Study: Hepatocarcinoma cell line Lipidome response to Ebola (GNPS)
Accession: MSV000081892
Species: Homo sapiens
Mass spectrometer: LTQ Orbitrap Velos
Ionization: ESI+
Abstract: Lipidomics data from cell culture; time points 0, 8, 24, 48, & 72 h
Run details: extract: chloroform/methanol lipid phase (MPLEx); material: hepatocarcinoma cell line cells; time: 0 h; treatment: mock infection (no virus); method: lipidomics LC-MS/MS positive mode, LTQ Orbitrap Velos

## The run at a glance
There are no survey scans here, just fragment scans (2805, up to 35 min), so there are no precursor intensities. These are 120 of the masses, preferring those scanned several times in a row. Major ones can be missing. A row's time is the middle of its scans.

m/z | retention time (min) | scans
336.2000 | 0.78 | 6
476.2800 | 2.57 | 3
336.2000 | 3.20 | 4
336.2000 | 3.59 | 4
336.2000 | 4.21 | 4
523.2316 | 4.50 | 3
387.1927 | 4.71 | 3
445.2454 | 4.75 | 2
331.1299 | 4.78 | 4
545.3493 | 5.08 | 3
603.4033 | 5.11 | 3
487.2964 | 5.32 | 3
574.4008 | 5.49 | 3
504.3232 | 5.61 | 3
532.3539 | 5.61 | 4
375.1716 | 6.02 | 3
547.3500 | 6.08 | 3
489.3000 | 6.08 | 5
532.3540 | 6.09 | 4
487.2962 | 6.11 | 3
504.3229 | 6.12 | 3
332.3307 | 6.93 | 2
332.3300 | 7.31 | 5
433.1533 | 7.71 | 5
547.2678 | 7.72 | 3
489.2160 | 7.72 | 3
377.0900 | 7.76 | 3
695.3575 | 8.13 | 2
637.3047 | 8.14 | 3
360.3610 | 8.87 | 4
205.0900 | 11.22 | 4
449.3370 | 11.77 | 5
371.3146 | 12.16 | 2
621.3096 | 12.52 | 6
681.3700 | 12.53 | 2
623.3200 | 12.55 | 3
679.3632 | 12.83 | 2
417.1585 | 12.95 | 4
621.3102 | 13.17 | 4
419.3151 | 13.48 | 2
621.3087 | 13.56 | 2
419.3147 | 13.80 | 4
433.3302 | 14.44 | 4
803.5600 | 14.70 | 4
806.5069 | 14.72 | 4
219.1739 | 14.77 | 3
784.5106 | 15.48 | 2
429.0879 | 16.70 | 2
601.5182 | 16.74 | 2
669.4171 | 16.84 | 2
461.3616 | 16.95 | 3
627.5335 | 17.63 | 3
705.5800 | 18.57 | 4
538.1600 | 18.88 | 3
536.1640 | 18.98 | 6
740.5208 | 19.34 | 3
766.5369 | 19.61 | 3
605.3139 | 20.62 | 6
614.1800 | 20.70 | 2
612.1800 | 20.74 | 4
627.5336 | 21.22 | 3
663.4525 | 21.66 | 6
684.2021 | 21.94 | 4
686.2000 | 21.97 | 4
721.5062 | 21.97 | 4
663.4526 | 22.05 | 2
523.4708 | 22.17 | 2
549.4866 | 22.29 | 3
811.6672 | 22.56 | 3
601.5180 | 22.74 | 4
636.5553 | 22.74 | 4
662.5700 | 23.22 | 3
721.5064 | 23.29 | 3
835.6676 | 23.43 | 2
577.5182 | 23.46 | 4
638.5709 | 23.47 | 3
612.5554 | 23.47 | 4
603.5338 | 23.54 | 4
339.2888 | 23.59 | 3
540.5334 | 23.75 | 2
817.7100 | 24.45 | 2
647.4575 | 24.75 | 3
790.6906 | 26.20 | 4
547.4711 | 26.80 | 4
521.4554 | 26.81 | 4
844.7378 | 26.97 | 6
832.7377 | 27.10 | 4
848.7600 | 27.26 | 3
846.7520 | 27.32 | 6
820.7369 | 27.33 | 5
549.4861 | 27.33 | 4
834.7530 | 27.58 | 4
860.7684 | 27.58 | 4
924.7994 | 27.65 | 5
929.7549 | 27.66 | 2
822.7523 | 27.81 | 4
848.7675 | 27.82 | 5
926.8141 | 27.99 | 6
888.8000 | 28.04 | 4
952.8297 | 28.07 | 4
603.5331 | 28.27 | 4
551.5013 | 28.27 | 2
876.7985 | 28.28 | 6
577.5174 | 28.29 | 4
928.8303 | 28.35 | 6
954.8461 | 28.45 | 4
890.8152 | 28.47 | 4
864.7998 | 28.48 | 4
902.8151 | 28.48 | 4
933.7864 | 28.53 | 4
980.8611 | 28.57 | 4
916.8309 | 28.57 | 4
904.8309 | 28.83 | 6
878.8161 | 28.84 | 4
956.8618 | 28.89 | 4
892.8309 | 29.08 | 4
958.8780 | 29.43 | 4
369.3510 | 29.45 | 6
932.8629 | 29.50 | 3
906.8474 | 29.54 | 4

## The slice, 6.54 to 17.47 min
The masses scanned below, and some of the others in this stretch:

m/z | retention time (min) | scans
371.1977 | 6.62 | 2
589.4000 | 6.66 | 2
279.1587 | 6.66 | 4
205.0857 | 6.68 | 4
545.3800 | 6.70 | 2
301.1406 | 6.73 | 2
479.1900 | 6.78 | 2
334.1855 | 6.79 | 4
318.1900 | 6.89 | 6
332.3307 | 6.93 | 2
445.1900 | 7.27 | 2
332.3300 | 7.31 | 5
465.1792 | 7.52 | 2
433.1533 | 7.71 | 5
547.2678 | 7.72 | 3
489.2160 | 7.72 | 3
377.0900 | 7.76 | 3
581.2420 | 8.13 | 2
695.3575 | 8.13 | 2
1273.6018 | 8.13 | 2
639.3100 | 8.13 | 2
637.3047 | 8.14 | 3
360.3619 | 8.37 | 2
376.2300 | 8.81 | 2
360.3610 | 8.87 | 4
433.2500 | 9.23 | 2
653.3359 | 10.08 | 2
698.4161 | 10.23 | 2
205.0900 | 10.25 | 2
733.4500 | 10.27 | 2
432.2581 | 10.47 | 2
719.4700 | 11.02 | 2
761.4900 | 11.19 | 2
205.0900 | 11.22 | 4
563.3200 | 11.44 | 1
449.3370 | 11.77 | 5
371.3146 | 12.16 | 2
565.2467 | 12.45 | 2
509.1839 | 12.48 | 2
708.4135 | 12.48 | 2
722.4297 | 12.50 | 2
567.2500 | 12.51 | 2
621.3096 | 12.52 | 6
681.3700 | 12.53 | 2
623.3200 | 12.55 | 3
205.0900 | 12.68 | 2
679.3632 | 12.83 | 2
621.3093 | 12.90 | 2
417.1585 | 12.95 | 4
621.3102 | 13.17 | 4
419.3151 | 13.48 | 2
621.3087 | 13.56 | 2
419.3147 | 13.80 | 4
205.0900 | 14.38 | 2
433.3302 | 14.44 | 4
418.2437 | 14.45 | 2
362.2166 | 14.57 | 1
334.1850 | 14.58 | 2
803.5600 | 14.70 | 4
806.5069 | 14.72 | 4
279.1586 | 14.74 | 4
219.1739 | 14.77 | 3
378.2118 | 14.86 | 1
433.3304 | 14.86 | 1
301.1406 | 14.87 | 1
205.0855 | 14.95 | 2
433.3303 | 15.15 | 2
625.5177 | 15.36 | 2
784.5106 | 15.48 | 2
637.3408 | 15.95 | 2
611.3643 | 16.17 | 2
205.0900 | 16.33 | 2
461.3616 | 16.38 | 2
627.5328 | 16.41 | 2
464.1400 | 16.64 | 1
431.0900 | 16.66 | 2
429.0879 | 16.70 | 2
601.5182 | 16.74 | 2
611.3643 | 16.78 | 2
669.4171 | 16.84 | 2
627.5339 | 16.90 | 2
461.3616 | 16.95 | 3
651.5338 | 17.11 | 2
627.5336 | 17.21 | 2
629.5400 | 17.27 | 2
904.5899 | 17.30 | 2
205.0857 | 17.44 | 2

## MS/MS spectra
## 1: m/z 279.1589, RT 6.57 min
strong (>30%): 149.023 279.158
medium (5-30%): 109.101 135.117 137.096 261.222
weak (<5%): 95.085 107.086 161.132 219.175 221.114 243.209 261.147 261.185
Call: C16H23O4+; most likely C16H22O4 as [M+H]+. No structure assigned. Class: Benzene and substituted derivatives.
Annotated peaks:
  95.085: C7H11+
  107.086: C8H11+
  109.101: C8H13+
  135.117: C10H15+
  137.096: C9H13O+
  149.023: C8H5O3+
  279.158: precursor

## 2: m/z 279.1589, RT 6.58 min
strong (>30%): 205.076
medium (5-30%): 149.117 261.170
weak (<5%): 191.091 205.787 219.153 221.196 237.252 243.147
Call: Composition C16H23O4+; not identified further. This scan alone may not settle the call. Some main peaks are unassigned, so the spectrum may be mixed.

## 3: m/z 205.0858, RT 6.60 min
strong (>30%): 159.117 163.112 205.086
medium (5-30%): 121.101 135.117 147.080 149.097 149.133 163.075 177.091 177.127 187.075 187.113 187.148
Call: Ion formula probably C12H13O3+. This scan alone may not settle the call.

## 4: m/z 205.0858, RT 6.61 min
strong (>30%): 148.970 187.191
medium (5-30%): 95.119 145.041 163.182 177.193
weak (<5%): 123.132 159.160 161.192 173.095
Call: Ion formula probably C12H13O3+. This scan alone may not settle the call. Some main peaks are unassigned, so the spectrum may be mixed.

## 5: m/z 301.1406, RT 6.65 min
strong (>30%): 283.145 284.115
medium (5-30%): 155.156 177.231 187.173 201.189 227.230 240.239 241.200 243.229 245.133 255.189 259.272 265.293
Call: Ion formula probably C16H22NaO4+. This scan alone may not settle the call. Some main peaks are unassigned, so the spectrum may be mixed.

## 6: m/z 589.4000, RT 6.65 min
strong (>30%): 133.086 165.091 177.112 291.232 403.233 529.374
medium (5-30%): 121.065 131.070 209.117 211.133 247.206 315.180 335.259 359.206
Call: Fragments with one fitting formula: 165.091 C10H13O2+, 133.086 C6H13O3+, 131.070 C6H11O3+, 121.065 C8H9O+. Often a marker: 133.086 (polyethylene glycol unit); isomers are possible.

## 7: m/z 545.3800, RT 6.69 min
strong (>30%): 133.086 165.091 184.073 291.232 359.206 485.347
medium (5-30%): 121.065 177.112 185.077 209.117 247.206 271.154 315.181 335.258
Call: Fragments with one fitting formula: 133.086 C6H13O3+, 121.065 C8H9O+. Often a marker: 133.086 (polyethylene glycol unit); isomers are possible.

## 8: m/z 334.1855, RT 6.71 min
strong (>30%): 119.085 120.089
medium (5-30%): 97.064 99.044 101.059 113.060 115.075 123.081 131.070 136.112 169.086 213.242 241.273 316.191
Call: Ion formula probably C15H28NO7+. This spectrum alone may not be enough to confirm it.
Annotated peaks:
  97.064: C6H9O+
  99.044: C5H7O2+
  101.059: C5H9O2+
  113.060: C6H9O2+
  115.075: C6H11O2+
  119.085: C9H11+
  123.081: C8H11O+
  131.070: C6H11O3+
  169.086: C9H13O3+

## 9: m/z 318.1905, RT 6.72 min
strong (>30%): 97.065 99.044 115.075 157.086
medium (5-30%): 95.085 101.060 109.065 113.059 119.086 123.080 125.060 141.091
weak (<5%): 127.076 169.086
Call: C15H28NO6+; most likely C15H24O6 as [M+NH4]+. No structure assigned.
Ranked candidates for C15H24O6 [M+NH4]+:
  CC=COC1C(C2COC(C)(C)O2)OC2OC(C)(C)OC21: 11%
  none of these: 89%
Annotated peaks:
  95.085: C7H11+
  97.065: C6H9O+
  99.044: C5H7O2+
  101.060: C5H9O2+
  109.065: C7H9O+
  113.059: C6H9O2+
  115.075: C6H11O2+
  119.086: C9H11+
  123.080: C8H11O+
  125.060: C7H9O2+
  127.076: C7H11O2+
  141.091: C8H13O2+
  157.086: C8H13O3+
  169.086: C9H13O3+

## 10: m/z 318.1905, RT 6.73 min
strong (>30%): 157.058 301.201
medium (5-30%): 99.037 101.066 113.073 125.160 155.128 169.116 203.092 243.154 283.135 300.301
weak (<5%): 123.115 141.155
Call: Composition C15H28NO6+; not identified further. This scan alone may not settle the call. Some main peaks are unassigned, so the spectrum may be mixed.

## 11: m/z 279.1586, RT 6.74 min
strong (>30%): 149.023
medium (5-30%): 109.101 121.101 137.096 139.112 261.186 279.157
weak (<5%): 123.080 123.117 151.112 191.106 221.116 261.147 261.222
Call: C16H23O4+; most likely C16H22O4 as [M+H]+. No structure assigned. Class: Benzene and substituted derivatives.
Annotated peaks:
  109.101: C8H13+
  121.101: C9H13+
  123.117: C9H15+
  137.096: C9H13O+
  139.112: C9H15O+
  149.023: C8H5O3+
  279.157: precursor

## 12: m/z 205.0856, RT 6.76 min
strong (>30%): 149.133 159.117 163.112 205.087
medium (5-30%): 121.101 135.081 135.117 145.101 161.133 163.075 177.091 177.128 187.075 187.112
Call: Ion formula probably C12H13O3+. This scan alone may not settle the call.

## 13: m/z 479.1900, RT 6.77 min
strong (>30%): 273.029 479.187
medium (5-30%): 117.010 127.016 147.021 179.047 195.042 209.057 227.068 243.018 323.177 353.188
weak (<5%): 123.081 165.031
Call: Probably not a sample metabolite as such: calcium adduct ion, CaC18H35N2O10+.

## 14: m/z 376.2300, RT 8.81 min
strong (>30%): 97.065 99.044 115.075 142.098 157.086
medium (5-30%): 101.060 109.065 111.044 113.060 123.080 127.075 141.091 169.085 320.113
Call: Formula candidates: C16H35NNaO7+ 0.76. The first would be C16H35NO7 as [M+Na]+. If C16H35NNaO7+: assigned product ions: 169.085 C9H13O3+, 157.086 C8H13O3+, 141.091 C8H13O2+, 127.075 C7H11O2+, 123.080 C8H11O+, 115.075 C6H11O2+, 113.060 C6H9O2+, 111.044 C6H7O2+, 109.065 C7H9O+, 101.060 C5H9O2+, 99.044 C5H7O2+, 97.065 C6H9O+.

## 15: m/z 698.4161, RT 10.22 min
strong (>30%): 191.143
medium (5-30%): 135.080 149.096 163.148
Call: Fragments with one fitting formula: 163.148 C12H19+, 149.096 C10H13O+, 135.080 C9H11O+. Formula candidates: C40H61NO7P+ 0.38.

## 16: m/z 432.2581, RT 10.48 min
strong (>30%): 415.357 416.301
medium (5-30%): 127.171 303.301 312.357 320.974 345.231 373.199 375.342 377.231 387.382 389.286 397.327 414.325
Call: Ion formula probably C21H38NO8+. This scan alone may not settle the call. Some main peaks are unassigned, so the spectrum may be mixed.

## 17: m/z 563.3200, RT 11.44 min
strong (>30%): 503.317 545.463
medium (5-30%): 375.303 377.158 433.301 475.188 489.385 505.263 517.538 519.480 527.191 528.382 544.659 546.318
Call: Ion formula probably C31H47O9+. Some main peaks are unassigned, so the spectrum may be mixed.

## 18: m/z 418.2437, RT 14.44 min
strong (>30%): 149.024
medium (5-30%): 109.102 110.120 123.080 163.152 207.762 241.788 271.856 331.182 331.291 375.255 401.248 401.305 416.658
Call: Fragments with one fitting formula: 123.080 C8H11O+, 109.102 C8H13+.

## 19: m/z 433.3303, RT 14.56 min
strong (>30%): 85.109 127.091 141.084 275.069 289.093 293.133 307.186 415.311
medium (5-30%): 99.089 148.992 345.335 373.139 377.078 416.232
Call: Ion formula probably C27H45O4+. This scan alone may not settle the call. Some main peaks are unassigned, so the spectrum may be mixed.

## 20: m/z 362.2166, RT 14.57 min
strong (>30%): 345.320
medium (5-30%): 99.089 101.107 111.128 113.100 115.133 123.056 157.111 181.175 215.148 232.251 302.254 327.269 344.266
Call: Composition C17H32NO7+; not identified further. This scan alone may not settle the call. Some main peaks are unassigned, so the spectrum may be mixed.

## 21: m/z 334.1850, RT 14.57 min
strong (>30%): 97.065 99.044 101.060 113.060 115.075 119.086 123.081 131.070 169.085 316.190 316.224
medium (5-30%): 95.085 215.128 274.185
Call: Ion formula probably C15H28NO7+. This spectrum alone may not be enough to confirm it.
Annotated peaks:
  95.085: C7H11+
  97.065: C6H9O+
  99.044: C5H7O2+
  101.060: C5H9O2+
  113.060: C6H9O2+
  115.075: C6H11O2+
  119.086: C9H11+
  123.081: C8H11O+
  131.070: C6H11O3+
  169.085: C9H13O3+
  215.128: C11H19O4+

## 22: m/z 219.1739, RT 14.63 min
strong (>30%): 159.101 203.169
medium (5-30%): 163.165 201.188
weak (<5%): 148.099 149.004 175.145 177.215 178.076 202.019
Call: Ion formula probably C15H23O+. This scan alone may not settle the call. Some main peaks are unassigned, so the spectrum may be mixed.

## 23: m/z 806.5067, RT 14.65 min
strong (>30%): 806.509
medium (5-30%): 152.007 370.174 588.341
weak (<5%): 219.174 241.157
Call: [M+Na]+ of C48H69N3O6; a weak lead is CC(C)Cc1cc(Cn2c(=O)n(Cc3cc(CC(C)C)c(O)c(C(C)(C)C)c3)c(=O)n(Cc3cc(CC(C)C)c(O)c(C(C)(C)C)c3)c2=O)cc(C(C)(C)C)c1O or something close to it. Class: Benzene and substituted derivatives.
Annotated peaks:
  152.007: C3H3N3NaO3+
  219.174: C15H23O+
  241.157: C15H22NaO+
  370.174: C18H25N3NaO4+
  588.341: C33H47N3NaO5+
  806.509: precursor

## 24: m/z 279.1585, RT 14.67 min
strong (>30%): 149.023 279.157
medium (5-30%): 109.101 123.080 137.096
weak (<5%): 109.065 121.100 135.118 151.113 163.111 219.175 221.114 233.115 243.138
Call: C16H23O4+; most likely C16H22O4 as [M+H]+. No structure assigned. Class: Benzene and substituted derivatives.
Ranked candidates for C16H22O4 [M+H]+:
  Dibutyl phthalate, CCCCOC(=O)c1ccccc1C(=O)OCCCC: 9%
  Diisobutyl phthalate, CC(C)COC(=O)c1ccccc1C(=O)OCC(C)C: 6%
  Octyl hydrogen phthalate, CCCCCCCCOC(=O)c1ccccc1C(=O)O: 4%
  none of these: 81%
Annotated peaks:
  109.101: C8H13+
  123.080: C8H11O+
  137.096: C9H13O+
  149.023: C8H5O3+
  279.157: precursor

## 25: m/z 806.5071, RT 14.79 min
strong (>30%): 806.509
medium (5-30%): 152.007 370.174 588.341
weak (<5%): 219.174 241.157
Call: [M+Na]+ of C48H69N3O6; a weak lead is CC(C)Cc1cc(Cn2c(=O)n(Cc3cc(CC(C)C)c(O)c(C(C)(C)C)c3)c(=O)n(Cc3cc(CC(C)C)c(O)c(C(C)(C)C)c3)c2=O)cc(C(C)(C)C)c1O or something close to it. Class: Benzene and substituted derivatives.
Annotated peaks:
  152.007: C3H3N3NaO3+
  219.174: C15H23O+
  241.157: C15H22NaO+
  370.174: C18H25N3NaO4+
  588.341: C33H47N3NaO5+
  806.509: precursor

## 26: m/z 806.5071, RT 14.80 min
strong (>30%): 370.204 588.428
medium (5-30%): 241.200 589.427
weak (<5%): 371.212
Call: C48H69N3NaO6+; most likely C48H69N3O6 as [M+Na]+. No structure assigned. Class: Benzene and substituted derivatives. This scan alone may not settle the call.
Annotated peaks:
  370.204: C25H26N2O+•
  588.428: C39H55N3Na+
  589.427: C39H57O4+

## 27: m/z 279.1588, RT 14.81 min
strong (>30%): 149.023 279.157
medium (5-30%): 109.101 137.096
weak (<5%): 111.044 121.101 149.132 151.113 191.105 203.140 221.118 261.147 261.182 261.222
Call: C16H23O4+; most likely C16H22O4 as [M+H]+. No structure assigned. Class: Benzene and substituted derivatives.
Annotated peaks:
  109.101: C8H13+
  137.096: C9H13O+
  149.023: C8H5O3+
  151.113: C10H15O+
  279.157: precursor

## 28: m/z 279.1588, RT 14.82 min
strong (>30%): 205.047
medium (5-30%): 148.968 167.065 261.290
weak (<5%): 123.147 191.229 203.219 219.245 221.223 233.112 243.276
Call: Ion formula probably C16H23O4+. This scan alone may not settle the call. Some main peaks are unassigned, so the spectrum may be mixed.

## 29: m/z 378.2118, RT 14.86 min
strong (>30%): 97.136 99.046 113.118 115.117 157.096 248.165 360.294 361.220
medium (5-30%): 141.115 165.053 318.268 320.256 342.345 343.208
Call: No annotation.

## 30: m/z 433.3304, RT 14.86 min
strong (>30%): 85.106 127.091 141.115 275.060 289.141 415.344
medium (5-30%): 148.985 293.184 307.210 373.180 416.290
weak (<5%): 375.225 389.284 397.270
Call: Ion formula probably C27H45O4+. This scan alone may not settle the call. Some main peaks are unassigned, so the spectrum may be mixed.

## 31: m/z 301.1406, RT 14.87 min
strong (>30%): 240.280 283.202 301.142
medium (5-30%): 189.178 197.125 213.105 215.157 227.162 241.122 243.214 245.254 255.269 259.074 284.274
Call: Composition C16H22NaO4+; not identified further. This ion alone may not settle the call. Some main peaks are unassigned, so the spectrum may be mixed.

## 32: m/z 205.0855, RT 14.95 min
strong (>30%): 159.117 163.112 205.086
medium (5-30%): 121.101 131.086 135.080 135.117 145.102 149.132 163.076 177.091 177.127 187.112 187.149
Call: Ion formula probably C12H13O3+. This scan alone may not settle the call.

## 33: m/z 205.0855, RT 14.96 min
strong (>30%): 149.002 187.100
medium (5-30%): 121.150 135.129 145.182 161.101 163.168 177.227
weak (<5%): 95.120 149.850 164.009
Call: Ion formula probably C12H13O3+. This scan alone may not settle the call. Some main peaks are unassigned, so the spectrum may be mixed.

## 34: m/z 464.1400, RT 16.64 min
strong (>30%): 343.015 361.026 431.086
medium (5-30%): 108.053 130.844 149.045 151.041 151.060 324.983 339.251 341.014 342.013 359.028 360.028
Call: Fragments with one fitting formula: 149.045 C6H5N4O+.

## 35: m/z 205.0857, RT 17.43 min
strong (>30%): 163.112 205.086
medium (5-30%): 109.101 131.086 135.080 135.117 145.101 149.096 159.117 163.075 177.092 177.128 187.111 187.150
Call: Ion formula probably C12H13O3+. Possibly formed in the source.

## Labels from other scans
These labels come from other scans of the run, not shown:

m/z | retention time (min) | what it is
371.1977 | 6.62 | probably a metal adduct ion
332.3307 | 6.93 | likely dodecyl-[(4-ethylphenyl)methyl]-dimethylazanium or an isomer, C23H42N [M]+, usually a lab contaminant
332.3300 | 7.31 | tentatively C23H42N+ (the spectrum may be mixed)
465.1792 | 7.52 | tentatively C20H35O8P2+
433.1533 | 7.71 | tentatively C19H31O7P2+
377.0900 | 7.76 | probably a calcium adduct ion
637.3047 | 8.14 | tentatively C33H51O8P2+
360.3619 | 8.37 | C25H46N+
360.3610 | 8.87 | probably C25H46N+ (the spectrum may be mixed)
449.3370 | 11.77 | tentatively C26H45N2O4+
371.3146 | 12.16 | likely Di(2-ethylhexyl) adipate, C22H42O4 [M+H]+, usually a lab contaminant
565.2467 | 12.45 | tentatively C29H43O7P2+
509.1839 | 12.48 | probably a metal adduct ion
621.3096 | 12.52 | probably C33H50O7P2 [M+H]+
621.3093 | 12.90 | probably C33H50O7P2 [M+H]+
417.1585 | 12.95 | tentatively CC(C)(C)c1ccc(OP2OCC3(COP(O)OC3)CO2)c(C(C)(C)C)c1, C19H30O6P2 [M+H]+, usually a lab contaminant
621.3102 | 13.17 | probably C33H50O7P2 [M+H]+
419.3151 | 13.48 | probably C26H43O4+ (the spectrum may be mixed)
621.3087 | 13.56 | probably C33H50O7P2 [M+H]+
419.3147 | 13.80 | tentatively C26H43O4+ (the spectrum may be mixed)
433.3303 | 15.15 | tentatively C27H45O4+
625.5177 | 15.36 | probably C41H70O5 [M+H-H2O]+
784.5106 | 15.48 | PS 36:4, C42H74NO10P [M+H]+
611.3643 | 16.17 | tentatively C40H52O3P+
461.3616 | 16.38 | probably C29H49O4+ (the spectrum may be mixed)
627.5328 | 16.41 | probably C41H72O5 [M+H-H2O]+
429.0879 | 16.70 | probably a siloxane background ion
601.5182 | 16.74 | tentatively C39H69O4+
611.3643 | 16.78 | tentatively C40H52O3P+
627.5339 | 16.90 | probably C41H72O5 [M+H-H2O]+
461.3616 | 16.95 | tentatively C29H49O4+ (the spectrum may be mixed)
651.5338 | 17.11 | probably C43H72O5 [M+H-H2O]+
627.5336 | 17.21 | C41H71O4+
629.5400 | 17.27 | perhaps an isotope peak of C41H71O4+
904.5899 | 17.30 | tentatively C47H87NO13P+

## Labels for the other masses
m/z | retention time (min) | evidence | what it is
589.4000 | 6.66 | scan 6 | not assigned
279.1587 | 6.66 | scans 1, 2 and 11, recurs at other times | probably C16H22O4 [M+H]+ (perhaps background, or a peak's tail)
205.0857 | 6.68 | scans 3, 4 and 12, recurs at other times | tentatively C12H13O3+ (perhaps background, or a peak's tail)
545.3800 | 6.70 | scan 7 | not assigned
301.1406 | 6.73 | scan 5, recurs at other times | tentatively C16H22NaO4+ (the spectrum may be mixed) (perhaps background, or a peak's tail)
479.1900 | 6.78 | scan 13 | probably a calcium adduct ion
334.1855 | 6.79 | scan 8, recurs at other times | tentatively C15H28NO7+ (perhaps background, or a peak's tail)
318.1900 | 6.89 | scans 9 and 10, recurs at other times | probably C15H24O6 [M+NH4]+ (perhaps background, or a peak's tail)
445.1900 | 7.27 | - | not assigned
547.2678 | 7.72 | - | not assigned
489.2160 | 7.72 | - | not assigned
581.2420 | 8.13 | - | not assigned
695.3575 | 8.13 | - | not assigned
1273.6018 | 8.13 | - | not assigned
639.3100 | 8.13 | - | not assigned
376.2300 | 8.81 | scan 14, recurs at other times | not assigned (perhaps background, or a peak's tail)
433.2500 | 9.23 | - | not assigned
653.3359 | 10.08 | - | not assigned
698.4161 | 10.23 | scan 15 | not assigned
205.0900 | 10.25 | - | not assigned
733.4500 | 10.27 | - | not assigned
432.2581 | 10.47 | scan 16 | tentatively C21H38NO8+ (the spectrum may be mixed)
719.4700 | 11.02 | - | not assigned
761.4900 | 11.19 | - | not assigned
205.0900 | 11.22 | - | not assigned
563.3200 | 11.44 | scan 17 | tentatively C31H47O9+ (the spectrum may be mixed)
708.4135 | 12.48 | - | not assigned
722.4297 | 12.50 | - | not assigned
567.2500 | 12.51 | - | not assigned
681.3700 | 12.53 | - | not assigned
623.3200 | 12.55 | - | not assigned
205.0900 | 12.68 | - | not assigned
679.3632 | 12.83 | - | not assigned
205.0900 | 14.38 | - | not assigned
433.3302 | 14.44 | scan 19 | tentatively C27H45O4+ (the spectrum may be mixed)
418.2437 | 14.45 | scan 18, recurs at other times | not assigned (perhaps background, or a peak's tail)
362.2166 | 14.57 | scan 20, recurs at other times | probably C17H32NO7+ (the spectrum may be mixed) (perhaps background, or a peak's tail)
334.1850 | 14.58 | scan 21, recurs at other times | tentatively C15H28NO7+ (perhaps background, or a peak's tail)
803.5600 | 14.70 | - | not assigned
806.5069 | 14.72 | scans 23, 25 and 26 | tentatively CC(C)Cc1cc(Cn2c(=O)n(Cc3cc(CC(C)C)c(O)c(C(C)(C)C)c3)c(=O)n(Cc3cc(CC(C)C)c(O)c(C(C)(C)C)c3)c2=O)cc(C(C)(C)C)c1O or an isomer, C48H69N3O6 [M+Na]+, usually a lab contaminant
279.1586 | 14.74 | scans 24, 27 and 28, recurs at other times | probably C16H22O4 [M+H]+ (perhaps background, or a peak's tail)
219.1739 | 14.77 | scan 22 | tentatively C15H23O+ (the spectrum may be mixed)
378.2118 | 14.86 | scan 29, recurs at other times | not assigned (perhaps background, or a peak's tail)
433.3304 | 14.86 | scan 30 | tentatively C27H45O4+ (the spectrum may be mixed)
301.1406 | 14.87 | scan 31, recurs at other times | probably C16H22NaO4+ (the spectrum may be mixed) (perhaps background, or a peak's tail)
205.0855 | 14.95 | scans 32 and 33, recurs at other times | tentatively C12H13O3+ (perhaps background, or a peak's tail)
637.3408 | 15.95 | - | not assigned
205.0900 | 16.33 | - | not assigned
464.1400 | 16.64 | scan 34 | not assigned
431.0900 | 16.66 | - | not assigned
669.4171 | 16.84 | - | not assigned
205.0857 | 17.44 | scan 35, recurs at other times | tentatively C12H13O3+ (perhaps background, or a peak's tail)